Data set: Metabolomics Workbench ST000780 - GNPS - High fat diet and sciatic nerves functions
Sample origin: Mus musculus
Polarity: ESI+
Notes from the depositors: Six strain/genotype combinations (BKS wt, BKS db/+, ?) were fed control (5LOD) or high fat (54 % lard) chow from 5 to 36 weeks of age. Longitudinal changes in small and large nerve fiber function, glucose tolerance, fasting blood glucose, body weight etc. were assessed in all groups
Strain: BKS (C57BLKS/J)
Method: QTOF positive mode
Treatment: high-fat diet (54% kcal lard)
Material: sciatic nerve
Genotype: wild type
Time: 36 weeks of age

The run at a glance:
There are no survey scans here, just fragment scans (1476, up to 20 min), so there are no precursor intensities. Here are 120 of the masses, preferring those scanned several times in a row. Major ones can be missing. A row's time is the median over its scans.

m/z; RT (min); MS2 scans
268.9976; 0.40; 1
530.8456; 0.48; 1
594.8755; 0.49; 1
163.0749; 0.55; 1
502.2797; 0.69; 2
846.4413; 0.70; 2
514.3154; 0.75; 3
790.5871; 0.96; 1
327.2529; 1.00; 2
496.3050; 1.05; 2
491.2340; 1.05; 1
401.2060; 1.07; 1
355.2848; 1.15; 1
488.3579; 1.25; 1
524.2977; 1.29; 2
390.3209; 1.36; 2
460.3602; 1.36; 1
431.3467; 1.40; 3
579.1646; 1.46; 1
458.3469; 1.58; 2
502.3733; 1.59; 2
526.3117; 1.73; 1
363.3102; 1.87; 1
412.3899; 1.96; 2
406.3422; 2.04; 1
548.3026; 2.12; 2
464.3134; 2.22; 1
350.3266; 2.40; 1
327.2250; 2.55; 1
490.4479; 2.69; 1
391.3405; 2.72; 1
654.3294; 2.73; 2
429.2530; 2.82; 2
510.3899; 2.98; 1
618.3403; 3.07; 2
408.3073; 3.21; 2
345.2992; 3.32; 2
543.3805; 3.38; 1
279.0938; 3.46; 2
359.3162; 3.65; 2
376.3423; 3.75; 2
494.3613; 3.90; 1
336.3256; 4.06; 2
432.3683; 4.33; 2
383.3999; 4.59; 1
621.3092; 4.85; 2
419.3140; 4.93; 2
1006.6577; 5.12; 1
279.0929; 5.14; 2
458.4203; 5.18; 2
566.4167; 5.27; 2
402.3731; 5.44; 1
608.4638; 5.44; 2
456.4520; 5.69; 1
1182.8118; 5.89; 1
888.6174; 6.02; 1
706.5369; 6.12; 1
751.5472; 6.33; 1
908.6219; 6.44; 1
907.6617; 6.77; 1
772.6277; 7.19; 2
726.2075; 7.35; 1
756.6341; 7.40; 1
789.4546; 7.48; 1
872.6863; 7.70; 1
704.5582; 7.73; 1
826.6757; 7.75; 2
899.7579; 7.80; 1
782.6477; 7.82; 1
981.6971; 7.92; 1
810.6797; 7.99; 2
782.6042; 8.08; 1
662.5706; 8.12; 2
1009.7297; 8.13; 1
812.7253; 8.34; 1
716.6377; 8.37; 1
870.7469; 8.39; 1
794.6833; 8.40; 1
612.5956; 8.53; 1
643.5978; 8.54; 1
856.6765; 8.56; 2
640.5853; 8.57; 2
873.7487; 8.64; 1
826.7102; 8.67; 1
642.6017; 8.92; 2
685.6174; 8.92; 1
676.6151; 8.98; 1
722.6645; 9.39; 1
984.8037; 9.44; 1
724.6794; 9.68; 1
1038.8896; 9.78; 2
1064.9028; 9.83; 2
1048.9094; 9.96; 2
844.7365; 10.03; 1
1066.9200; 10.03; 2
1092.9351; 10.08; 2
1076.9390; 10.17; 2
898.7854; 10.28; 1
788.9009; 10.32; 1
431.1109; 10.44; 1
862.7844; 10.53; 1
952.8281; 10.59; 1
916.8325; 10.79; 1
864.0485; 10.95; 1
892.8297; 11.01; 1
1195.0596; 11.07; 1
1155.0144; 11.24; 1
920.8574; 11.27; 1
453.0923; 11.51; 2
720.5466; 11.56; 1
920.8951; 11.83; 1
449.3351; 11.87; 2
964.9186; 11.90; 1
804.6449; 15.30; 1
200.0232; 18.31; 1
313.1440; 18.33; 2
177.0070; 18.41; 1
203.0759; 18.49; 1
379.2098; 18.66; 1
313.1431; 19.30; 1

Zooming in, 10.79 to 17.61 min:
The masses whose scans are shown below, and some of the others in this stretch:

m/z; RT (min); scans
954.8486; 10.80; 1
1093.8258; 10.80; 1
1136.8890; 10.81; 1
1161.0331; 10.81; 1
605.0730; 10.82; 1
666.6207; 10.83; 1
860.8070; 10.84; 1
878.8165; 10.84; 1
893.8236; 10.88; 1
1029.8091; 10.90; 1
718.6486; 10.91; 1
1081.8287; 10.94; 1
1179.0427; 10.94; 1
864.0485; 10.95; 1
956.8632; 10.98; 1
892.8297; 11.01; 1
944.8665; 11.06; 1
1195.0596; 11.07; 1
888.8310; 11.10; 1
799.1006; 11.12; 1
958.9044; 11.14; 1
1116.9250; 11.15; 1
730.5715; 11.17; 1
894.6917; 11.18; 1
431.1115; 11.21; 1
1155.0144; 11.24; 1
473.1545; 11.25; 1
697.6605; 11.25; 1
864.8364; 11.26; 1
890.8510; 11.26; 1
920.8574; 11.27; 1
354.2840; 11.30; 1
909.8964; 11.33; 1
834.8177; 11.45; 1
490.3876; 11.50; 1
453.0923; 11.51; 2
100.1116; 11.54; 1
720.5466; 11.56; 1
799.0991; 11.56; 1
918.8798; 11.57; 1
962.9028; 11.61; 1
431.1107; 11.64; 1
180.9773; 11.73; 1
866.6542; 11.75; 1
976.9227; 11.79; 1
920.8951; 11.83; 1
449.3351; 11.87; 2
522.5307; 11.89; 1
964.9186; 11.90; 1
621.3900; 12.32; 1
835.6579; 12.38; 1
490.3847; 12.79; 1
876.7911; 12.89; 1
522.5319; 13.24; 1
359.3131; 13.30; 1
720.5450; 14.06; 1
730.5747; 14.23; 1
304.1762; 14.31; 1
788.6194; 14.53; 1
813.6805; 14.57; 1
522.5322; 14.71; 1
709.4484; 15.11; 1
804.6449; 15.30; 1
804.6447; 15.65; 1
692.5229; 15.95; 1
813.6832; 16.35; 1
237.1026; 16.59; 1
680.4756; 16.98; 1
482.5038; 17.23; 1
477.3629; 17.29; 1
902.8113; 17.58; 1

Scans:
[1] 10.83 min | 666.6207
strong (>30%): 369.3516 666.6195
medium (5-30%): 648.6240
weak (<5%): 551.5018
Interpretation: CE 18:2, C45H76O2, [M+NH4]+; cholesteryl ester by its class-specific fragments.
Peak assignments: m/z 369.3516 C27H45+; m/z 666.6195 C45H80NO2+ precursor

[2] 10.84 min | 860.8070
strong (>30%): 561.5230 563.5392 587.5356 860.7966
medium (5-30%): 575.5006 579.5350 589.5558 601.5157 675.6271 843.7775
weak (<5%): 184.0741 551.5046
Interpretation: Ion C55H106NO5+, likely [M+NH4]+ of C55H102O5; structure open. (p = 0.99).
Peak assignments: m/z 551.5046 C35H67O4+; m/z 561.5230 C37H69O3+; m/z 563.5392 C37H71O3+; m/z 575.5006 C37H67O4+; m/z 579.5350 C37H71O4+; m/z 589.5558 C39H73O3+; m/z 675.6271 C44H83O4+; m/z 843.7775 C55H103O5+ (NH3 lost)

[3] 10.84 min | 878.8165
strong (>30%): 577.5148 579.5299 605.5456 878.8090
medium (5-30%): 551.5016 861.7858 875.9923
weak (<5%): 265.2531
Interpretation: Level 3: TG 52:1 | C55H104O6 | [M+NH4]+. Sum composition; the individual chains are not resolved.
Peak assignments: m/z 265.2531 C18H33O+; m/z 551.5016 C35H67O4+; m/z 878.8090 C55H108NO6+ precursor

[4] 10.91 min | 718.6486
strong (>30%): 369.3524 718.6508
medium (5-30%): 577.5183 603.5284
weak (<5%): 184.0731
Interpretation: Fragments are those of a cholesteryl ester. Mass fits CE 22:4, C49H80O2, as [M+NH4]+.
Peak assignments: m/z 369.3524 C27H45+; m/z 718.6508 C49H84NO2+ precursor

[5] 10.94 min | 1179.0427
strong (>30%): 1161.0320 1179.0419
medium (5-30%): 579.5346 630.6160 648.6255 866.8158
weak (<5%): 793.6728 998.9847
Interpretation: Ion C72H140NO10+, likely [M+H]+ of C72H139NO10; structure open. (p = 0.96).
Peak assignments: m/z 793.6728 C45H93O10+; m/z 866.8158 C54H108NO6+; m/z 998.9847 C66H128NO4+; m/z 1161.0320 C72H138NO9+ (H2O lost); m/z 1179.0419 C72H140NO10+ precursor
Structure candidates for C72H139NO10 [M+H]+, most likely first: 0.25 CCCCCCCCCCCCCC=CC(O)C(COC1OC(CO)C(O)C(O)C1OC(=O)CCCCCCCCCCCCCCCCCCCCCCC)NC(=O)C(O)CCCCCCCCCCCCCCCCCCCCCC; 0.75 none of these

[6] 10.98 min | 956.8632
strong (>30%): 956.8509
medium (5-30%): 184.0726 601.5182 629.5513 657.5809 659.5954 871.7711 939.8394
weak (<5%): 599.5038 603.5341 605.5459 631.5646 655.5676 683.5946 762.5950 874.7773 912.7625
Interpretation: [M+NH4]+ of TG 58:4, C61H110O6 (rule-based lipid annotation).
Peak assignments: m/z 599.5038 C39H67O4+; m/z 601.5182 C39H69O4+; m/z 603.5341 C39H71O4+; m/z 629.5513 C41H73O4+; m/z 631.5646 C41H75O4+; m/z 655.5676 C43H75O4+; m/z 657.5809 C43H77O4+; m/z 659.5954 C43H79O4+; m/z 683.5946 C45H79O4+; m/z 871.7711 C56H103O6+ (C5H11N lost); m/z 874.7773 C59H102O4+•; m/z 939.8394 C61H111O6+ (NH3 lost)

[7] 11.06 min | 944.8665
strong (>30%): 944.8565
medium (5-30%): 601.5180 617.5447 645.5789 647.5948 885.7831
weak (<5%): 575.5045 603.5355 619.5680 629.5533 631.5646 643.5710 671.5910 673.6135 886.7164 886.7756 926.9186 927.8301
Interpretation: Ion formula C60H114NO6+; adduct and structure open. (p = 0.99).
Peak assignments: m/z 575.5045 C37H67O4+; m/z 601.5180 C39H69O4+; m/z 603.5355 C39H71O4+; m/z 619.5680 C40H75O4+; m/z 629.5533 C41H73O4+; m/z 631.5646 C41H75O4+; m/z 643.5710 C42H75O4+; m/z 645.5789 C42H77O4+; m/z 647.5948 C42H79O4+; m/z 673.6135 C44H81O4+; m/z 944.8565 C60H114NO6+ precursor

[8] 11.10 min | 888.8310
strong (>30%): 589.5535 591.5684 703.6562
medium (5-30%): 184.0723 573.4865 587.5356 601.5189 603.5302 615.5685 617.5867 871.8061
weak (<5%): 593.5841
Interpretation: Ion formula probably C57H110NO5+.
Peak assignments: m/z 589.5535 C39H73O3+; m/z 591.5684 C39H75O3+; m/z 593.5841 C39H77O3+; m/z 615.5685 C41H75O3+; m/z 617.5867 C41H77O3+; m/z 703.6562 C46H87O4+

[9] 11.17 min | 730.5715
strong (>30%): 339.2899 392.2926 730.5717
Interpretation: Ion formula C41H81NO7P+; adduct and structure open. (p = 1.00). Likely class: Glycerophospholipids.
Peak assignments: m/z 339.2899 C21H39O3+; m/z 392.2926 C20H43NO4P+; m/z 730.5717 C41H81NO7P+ precursor

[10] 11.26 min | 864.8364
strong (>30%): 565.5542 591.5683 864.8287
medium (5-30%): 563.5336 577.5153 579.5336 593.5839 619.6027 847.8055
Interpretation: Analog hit: TG O-50:1 | [M+NH4]+ | delta +28.0313 | +C2H4. (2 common, 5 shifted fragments) Ion C55H110NO5+, neutral C55H106O5. Probably C2H4 more (chain two carbons longer, or two methyls); the site is not known. The scaffold is a hypothesis.
Peak assignments: m/z 565.5542 C37H73O3+; m/z 579.5336 C37H71O4+; m/z 591.5683 C39H75O3+; m/z 619.6027 C41H79O3+

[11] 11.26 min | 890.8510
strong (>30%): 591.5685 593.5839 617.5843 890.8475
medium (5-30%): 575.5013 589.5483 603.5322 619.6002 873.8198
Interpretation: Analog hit: TG 56:2 | [M+NH4]+ | delta -42.0106 | -C2H2O. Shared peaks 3, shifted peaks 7. Ion C57H112NO5+, neutral C57H108O5. The link is tentative.
Peak assignments: m/z 591.5685 C39H75O3+; m/z 593.5839 C39H77O3+; m/z 617.5843 C41H77O3+; m/z 890.8475 C57H112NO5+ precursor

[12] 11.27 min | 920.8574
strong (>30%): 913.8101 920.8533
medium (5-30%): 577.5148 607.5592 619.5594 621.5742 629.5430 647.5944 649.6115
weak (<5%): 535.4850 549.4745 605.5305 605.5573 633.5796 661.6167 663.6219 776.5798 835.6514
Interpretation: Formula only (level 4): ion C58H114NO6+; adduct uncertain.
Peak assignments: m/z 619.5594 C39H73NO4+•; m/z 633.5796 C41H77O4+; m/z 647.5944 C42H79O4+; m/z 649.6115 C42H81O4+; m/z 661.6167 C43H81O4+

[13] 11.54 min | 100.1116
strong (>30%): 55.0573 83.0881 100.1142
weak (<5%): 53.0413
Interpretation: Ion formula probably C6H14N+. A better scan would help confirm this.

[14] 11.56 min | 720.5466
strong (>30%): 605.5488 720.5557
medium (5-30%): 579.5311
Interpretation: Formula candidates: C39H79NO8P+, score 0.35. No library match.

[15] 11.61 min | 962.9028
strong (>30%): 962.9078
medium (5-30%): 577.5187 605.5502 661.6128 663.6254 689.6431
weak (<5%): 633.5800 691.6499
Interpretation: Ion formula probably C61H120NO6+.
Peak assignments: m/z 577.5187 C37H69O4+; m/z 605.5502 C39H73O4+; m/z 633.5800 C41H77O4+; m/z 661.6128 C43H81O4+; m/z 663.6254 C43H83O4+; m/z 689.6431 C45H85O4+; m/z 962.9078 C61H120NO6+ precursor

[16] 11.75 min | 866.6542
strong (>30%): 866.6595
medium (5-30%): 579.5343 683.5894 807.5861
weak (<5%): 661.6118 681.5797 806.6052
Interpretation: Tentatively the lipid PC 40:1 (C48H94NO8P, [M+Na]+). A better scan would help confirm this. (p = 0.63).
Peak assignments: m/z 806.6052 C45H86NNaO7P+ (C3H8O lost); m/z 807.5861 C45H85NaO8P+ (C3H9N lost); m/z 866.6595 C48H94NNaO8P+ precursor

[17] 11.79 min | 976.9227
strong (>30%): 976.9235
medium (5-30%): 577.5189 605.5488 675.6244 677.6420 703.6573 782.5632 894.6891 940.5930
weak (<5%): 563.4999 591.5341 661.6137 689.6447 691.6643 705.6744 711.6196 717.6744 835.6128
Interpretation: Lipid: TG 59:1 (C62H118O6, [M+NH4]+).
Peak assignments: m/z 577.5189 C37H69O4+; m/z 591.5341 C38H71O4+; m/z 605.5488 C39H73O4+; m/z 661.6137 C43H81O4+; m/z 677.6420 C44H85O4+; m/z 689.6447 C45H85O4+; m/z 691.6643 C45H87O4+; m/z 703.6573 C46H87O4+; m/z 705.6744 C46H89O4+; m/z 717.6744 C47H89O4+; m/z 976.9235 C62H122NO6+ precursor

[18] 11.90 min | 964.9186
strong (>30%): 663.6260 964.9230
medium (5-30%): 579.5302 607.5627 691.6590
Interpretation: Ion C61H122NO6+, likely [M+NH4]+ of C61H118O6; structure open. (p = 1.00).
Peak assignments: m/z 607.5627 C39H75O4+; m/z 663.6260 C43H83O4+; m/z 691.6590 C45H87O4+; m/z 964.9230 C61H122NO6+ precursor

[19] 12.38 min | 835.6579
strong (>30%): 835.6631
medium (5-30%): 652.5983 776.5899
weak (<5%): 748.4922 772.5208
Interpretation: [M+Na]+ of SM 42:2;O2, C47H93N2O6P. (p = 0.95).
Peak assignments: m/z 776.5899 C44H84NNaO6P+ (C3H9N lost); m/z 835.6631 C47H93N2NaO6P+ precursor

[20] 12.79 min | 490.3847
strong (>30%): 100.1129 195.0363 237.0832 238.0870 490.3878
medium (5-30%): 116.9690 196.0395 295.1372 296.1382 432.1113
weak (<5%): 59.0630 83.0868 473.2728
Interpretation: Fragments with one fitting formula: 100.1129 C6H14N+, 83.0868 C6H11+. Formula: undetermined. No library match.

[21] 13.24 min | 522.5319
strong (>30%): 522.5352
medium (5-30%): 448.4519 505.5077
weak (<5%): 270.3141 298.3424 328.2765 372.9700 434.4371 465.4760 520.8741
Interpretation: Ion C33H68N3O+; neutral C33H67N3O, RDBE 2; structure open.
Peak assignments: m/z 270.3141 C18H40N+; m/z 434.4371 C29H56NO+ (C4H12N2 lost); m/z 448.4519 C30H58NO+ (C3H10N2 lost); m/z 465.4760 C30H61N2O+ (C3H7N lost); m/z 505.5077 C33H65N2O+ (NH3 lost); m/z 522.5352 C33H68N3O+ precursor

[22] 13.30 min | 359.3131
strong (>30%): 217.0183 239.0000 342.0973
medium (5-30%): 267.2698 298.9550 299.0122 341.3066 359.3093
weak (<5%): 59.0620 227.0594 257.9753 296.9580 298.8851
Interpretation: Ion formula C21H43O4+; adduct and structure open.

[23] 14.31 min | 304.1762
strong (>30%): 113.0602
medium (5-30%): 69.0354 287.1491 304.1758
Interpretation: [M+NH4]+ of C14H22O6; a weak lead is C=C(C)C(=O)OCCOCCOCCOC(=O)C(=C)C or something close to it. (p = 0.52). Likely class: Carboxylic acids and derivatives.
Peak assignments: m/z 113.0602 C6H9O2+; m/z 287.1491 C14H23O6+ (NH3 lost); m/z 304.1758 C14H26NO6+ precursor
Structure candidates for C14H22O6 [M+NH4]+, most likely first: 0.47 C=C(C)C(=O)OCCOCCOCCOC(=O)C(=C)C; 0.53 none of these

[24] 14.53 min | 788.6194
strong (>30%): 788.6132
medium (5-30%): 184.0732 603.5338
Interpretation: Tentatively the lipid PC 36:1 (C44H86NO8P, [M+H]+). A better scan would help confirm this. (p = 0.70).
Peak assignments: m/z 184.0732 C5H15NO4P+; m/z 603.5338 C39H71O4+; m/z 788.6132 C44H87NO8P+ precursor

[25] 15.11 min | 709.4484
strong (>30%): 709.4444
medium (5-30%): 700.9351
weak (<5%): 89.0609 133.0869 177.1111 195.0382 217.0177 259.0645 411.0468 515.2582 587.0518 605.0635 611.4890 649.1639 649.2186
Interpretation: Fragments with one fitting formula: 133.0869 C6H13O3+, 89.0609 C4H9O2+. Formula: undetermined. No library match.

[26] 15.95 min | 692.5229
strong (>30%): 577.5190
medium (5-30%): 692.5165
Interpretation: Ion formula probably C37H75NO8P+. (p = 0.77)

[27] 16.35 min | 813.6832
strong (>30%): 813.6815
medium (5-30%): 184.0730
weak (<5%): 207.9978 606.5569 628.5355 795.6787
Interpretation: [M+H]+ of SM 42:2;O2, C47H93N2O6P (rule-based lipid annotation).
Peak assignments: m/z 184.0730 C5H15NO4P+; m/z 606.5569 C35H77NO4P+; m/z 795.6787 C47H92N2O5P+ (H2O lost); m/z 813.6815 C47H94N2O6P+ precursor

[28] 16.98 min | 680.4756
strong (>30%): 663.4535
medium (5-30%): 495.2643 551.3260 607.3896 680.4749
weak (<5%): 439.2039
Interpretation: [M+NH4]+ of C42H63O4P, probably Tris(2,4-di-tert-butylphenyl)phosphate, CC(C)(C)c1ccc(OP(=O)(Oc2ccc(C(C)(C)C)cc2C(C)(C)C)Oc2ccc(C(C)(C)C)cc2C(C)(C)C)c(C(C)(C)C)c1. (p = 0.73).
Peak assignments: m/z 439.2039 C26H32O4P+; m/z 495.2643 C30H40O4P+; m/z 551.3260 C34H48O4P+; m/z 607.3896 C38H56O4P+ (C4H11N lost); m/z 663.4535 C42H64O4P+ (NH3 lost); m/z 680.4749 C42H67NO4P+ precursor
Structure candidates for C42H63O4P [M+NH4]+, most likely first: 0.73 Tris(2,4-di-tert-butylphenyl)phosphate, CC(C)(C)c1ccc(OP(=O)(Oc2ccc(C(C)(C)C)cc2C(C)(C)C)Oc2ccc(C(C)(C)C)cc2C(C)(C)C)c(C(C)(C)C)c1; 0.04 tris(3,5-ditert-butylphenyl) phosphate, CC(C)(C)c1cc(OP(=O)(Oc2cc(C(C)(C)C)cc(C(C)(C)C)c2)Oc2cc(C(C)(C)C)cc(C(C)(C)C)c2)cc(C(C)(C)C)c1; 0.23 none of these

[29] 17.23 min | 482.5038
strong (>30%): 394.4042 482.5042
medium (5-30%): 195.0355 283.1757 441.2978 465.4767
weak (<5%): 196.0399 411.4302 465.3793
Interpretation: Formula candidates: C30H64N3O+, score 0.83. Top candidate: [M+H]+ of C30H63N3O. Assuming C30H64N3O+: fragments: 465.4767 C30H61N2O+, 411.4302 C26H55N2O+, 394.4042 C26H52NO+. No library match.

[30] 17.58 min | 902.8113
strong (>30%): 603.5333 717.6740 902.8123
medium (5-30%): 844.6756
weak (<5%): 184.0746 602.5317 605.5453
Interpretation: Level 3: TG 54:3 | C57H104O6 | [M+NH4]+.
Peak assignments: m/z 603.5333 C39H71O4+; m/z 717.6740 C47H89O4+; m/z 902.8123 C57H108NO6+ precursor

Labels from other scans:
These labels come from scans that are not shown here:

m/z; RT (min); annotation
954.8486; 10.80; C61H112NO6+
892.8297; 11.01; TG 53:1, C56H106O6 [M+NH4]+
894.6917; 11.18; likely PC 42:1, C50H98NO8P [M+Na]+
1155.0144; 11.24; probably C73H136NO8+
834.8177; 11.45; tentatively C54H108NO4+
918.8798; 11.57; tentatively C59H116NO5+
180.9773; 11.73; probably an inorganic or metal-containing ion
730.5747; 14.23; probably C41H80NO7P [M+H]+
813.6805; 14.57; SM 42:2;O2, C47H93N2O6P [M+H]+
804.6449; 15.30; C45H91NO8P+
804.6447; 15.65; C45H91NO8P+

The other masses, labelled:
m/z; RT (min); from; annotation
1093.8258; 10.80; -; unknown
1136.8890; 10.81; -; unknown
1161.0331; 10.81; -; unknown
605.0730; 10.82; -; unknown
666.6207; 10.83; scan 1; CE 18:2, C45H76O2 [M+NH4]+
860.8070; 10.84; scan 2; probably C55H102O5 [M+NH4]+
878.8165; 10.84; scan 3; TG 52:1, C55H104O6 [M+NH4]+
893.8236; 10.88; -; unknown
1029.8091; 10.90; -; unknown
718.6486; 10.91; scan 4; CE 22:4, C49H80O2 [M+NH4]+
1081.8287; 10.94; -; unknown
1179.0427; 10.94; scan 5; probably C72H139NO10 [M+H]+
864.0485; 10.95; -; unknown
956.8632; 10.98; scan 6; TG 58:4, C61H110O6 [M+NH4]+
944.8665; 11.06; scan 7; C60H114NO6+
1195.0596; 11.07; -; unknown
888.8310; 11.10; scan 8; tentatively C57H110NO5+
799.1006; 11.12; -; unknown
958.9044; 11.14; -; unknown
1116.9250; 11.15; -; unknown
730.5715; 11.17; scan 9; C41H81NO7P+
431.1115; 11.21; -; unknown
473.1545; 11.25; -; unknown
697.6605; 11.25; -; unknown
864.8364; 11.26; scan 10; probably C55H106O5 [M+NH4]+
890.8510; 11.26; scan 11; probably C57H108O5 [M+NH4]+
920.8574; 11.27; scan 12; C58H114NO6+
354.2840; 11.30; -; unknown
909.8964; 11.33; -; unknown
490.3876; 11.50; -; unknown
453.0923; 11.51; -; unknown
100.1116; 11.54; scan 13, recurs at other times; tentatively C6H14N+ (perhaps background, or a peak's tail)
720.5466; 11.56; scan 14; unknown
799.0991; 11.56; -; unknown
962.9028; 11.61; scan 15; tentatively C61H120NO6+
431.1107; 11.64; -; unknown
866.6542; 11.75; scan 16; tentatively PC 40:1, C48H94NO8P [M+Na]+
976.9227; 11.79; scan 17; TG 59:1, C62H118O6 [M+NH4]+
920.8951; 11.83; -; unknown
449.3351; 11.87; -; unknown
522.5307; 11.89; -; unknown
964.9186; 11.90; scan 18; probably C61H118O6 [M+NH4]+
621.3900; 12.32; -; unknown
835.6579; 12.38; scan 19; SM 42:2;O2, C47H93N2O6P [M+Na]+
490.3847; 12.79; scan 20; unknown
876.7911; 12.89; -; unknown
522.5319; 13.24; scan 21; C33H68N3O+
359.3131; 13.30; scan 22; probably C21H43O4+
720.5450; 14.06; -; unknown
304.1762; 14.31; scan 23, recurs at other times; tentatively C=C(C)C(=O)OCCOCCOCCOC(=O)C(=C)C or an isomer, C14H22O6 [M+NH4]+, usually a lab contaminant (perhaps background, or a peak's tail)
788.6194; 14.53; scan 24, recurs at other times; tentatively PC 36:1, C44H86NO8P [M+H]+ (perhaps background, or a peak's tail)
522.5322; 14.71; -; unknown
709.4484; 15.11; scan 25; unknown
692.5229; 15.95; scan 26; tentatively C37H75NO8P+
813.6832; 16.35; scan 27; SM 42:2;O2, C47H93N2O6P [M+H]+
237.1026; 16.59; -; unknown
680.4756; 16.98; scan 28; likely Tris(2,4-di-tert-butylphenyl)phosphate, C42H63O4P [M+NH4]+, usually a lab contaminant
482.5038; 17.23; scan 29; unknown
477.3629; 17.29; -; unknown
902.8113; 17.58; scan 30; TG 54:3, C57H104O6 [M+NH4]+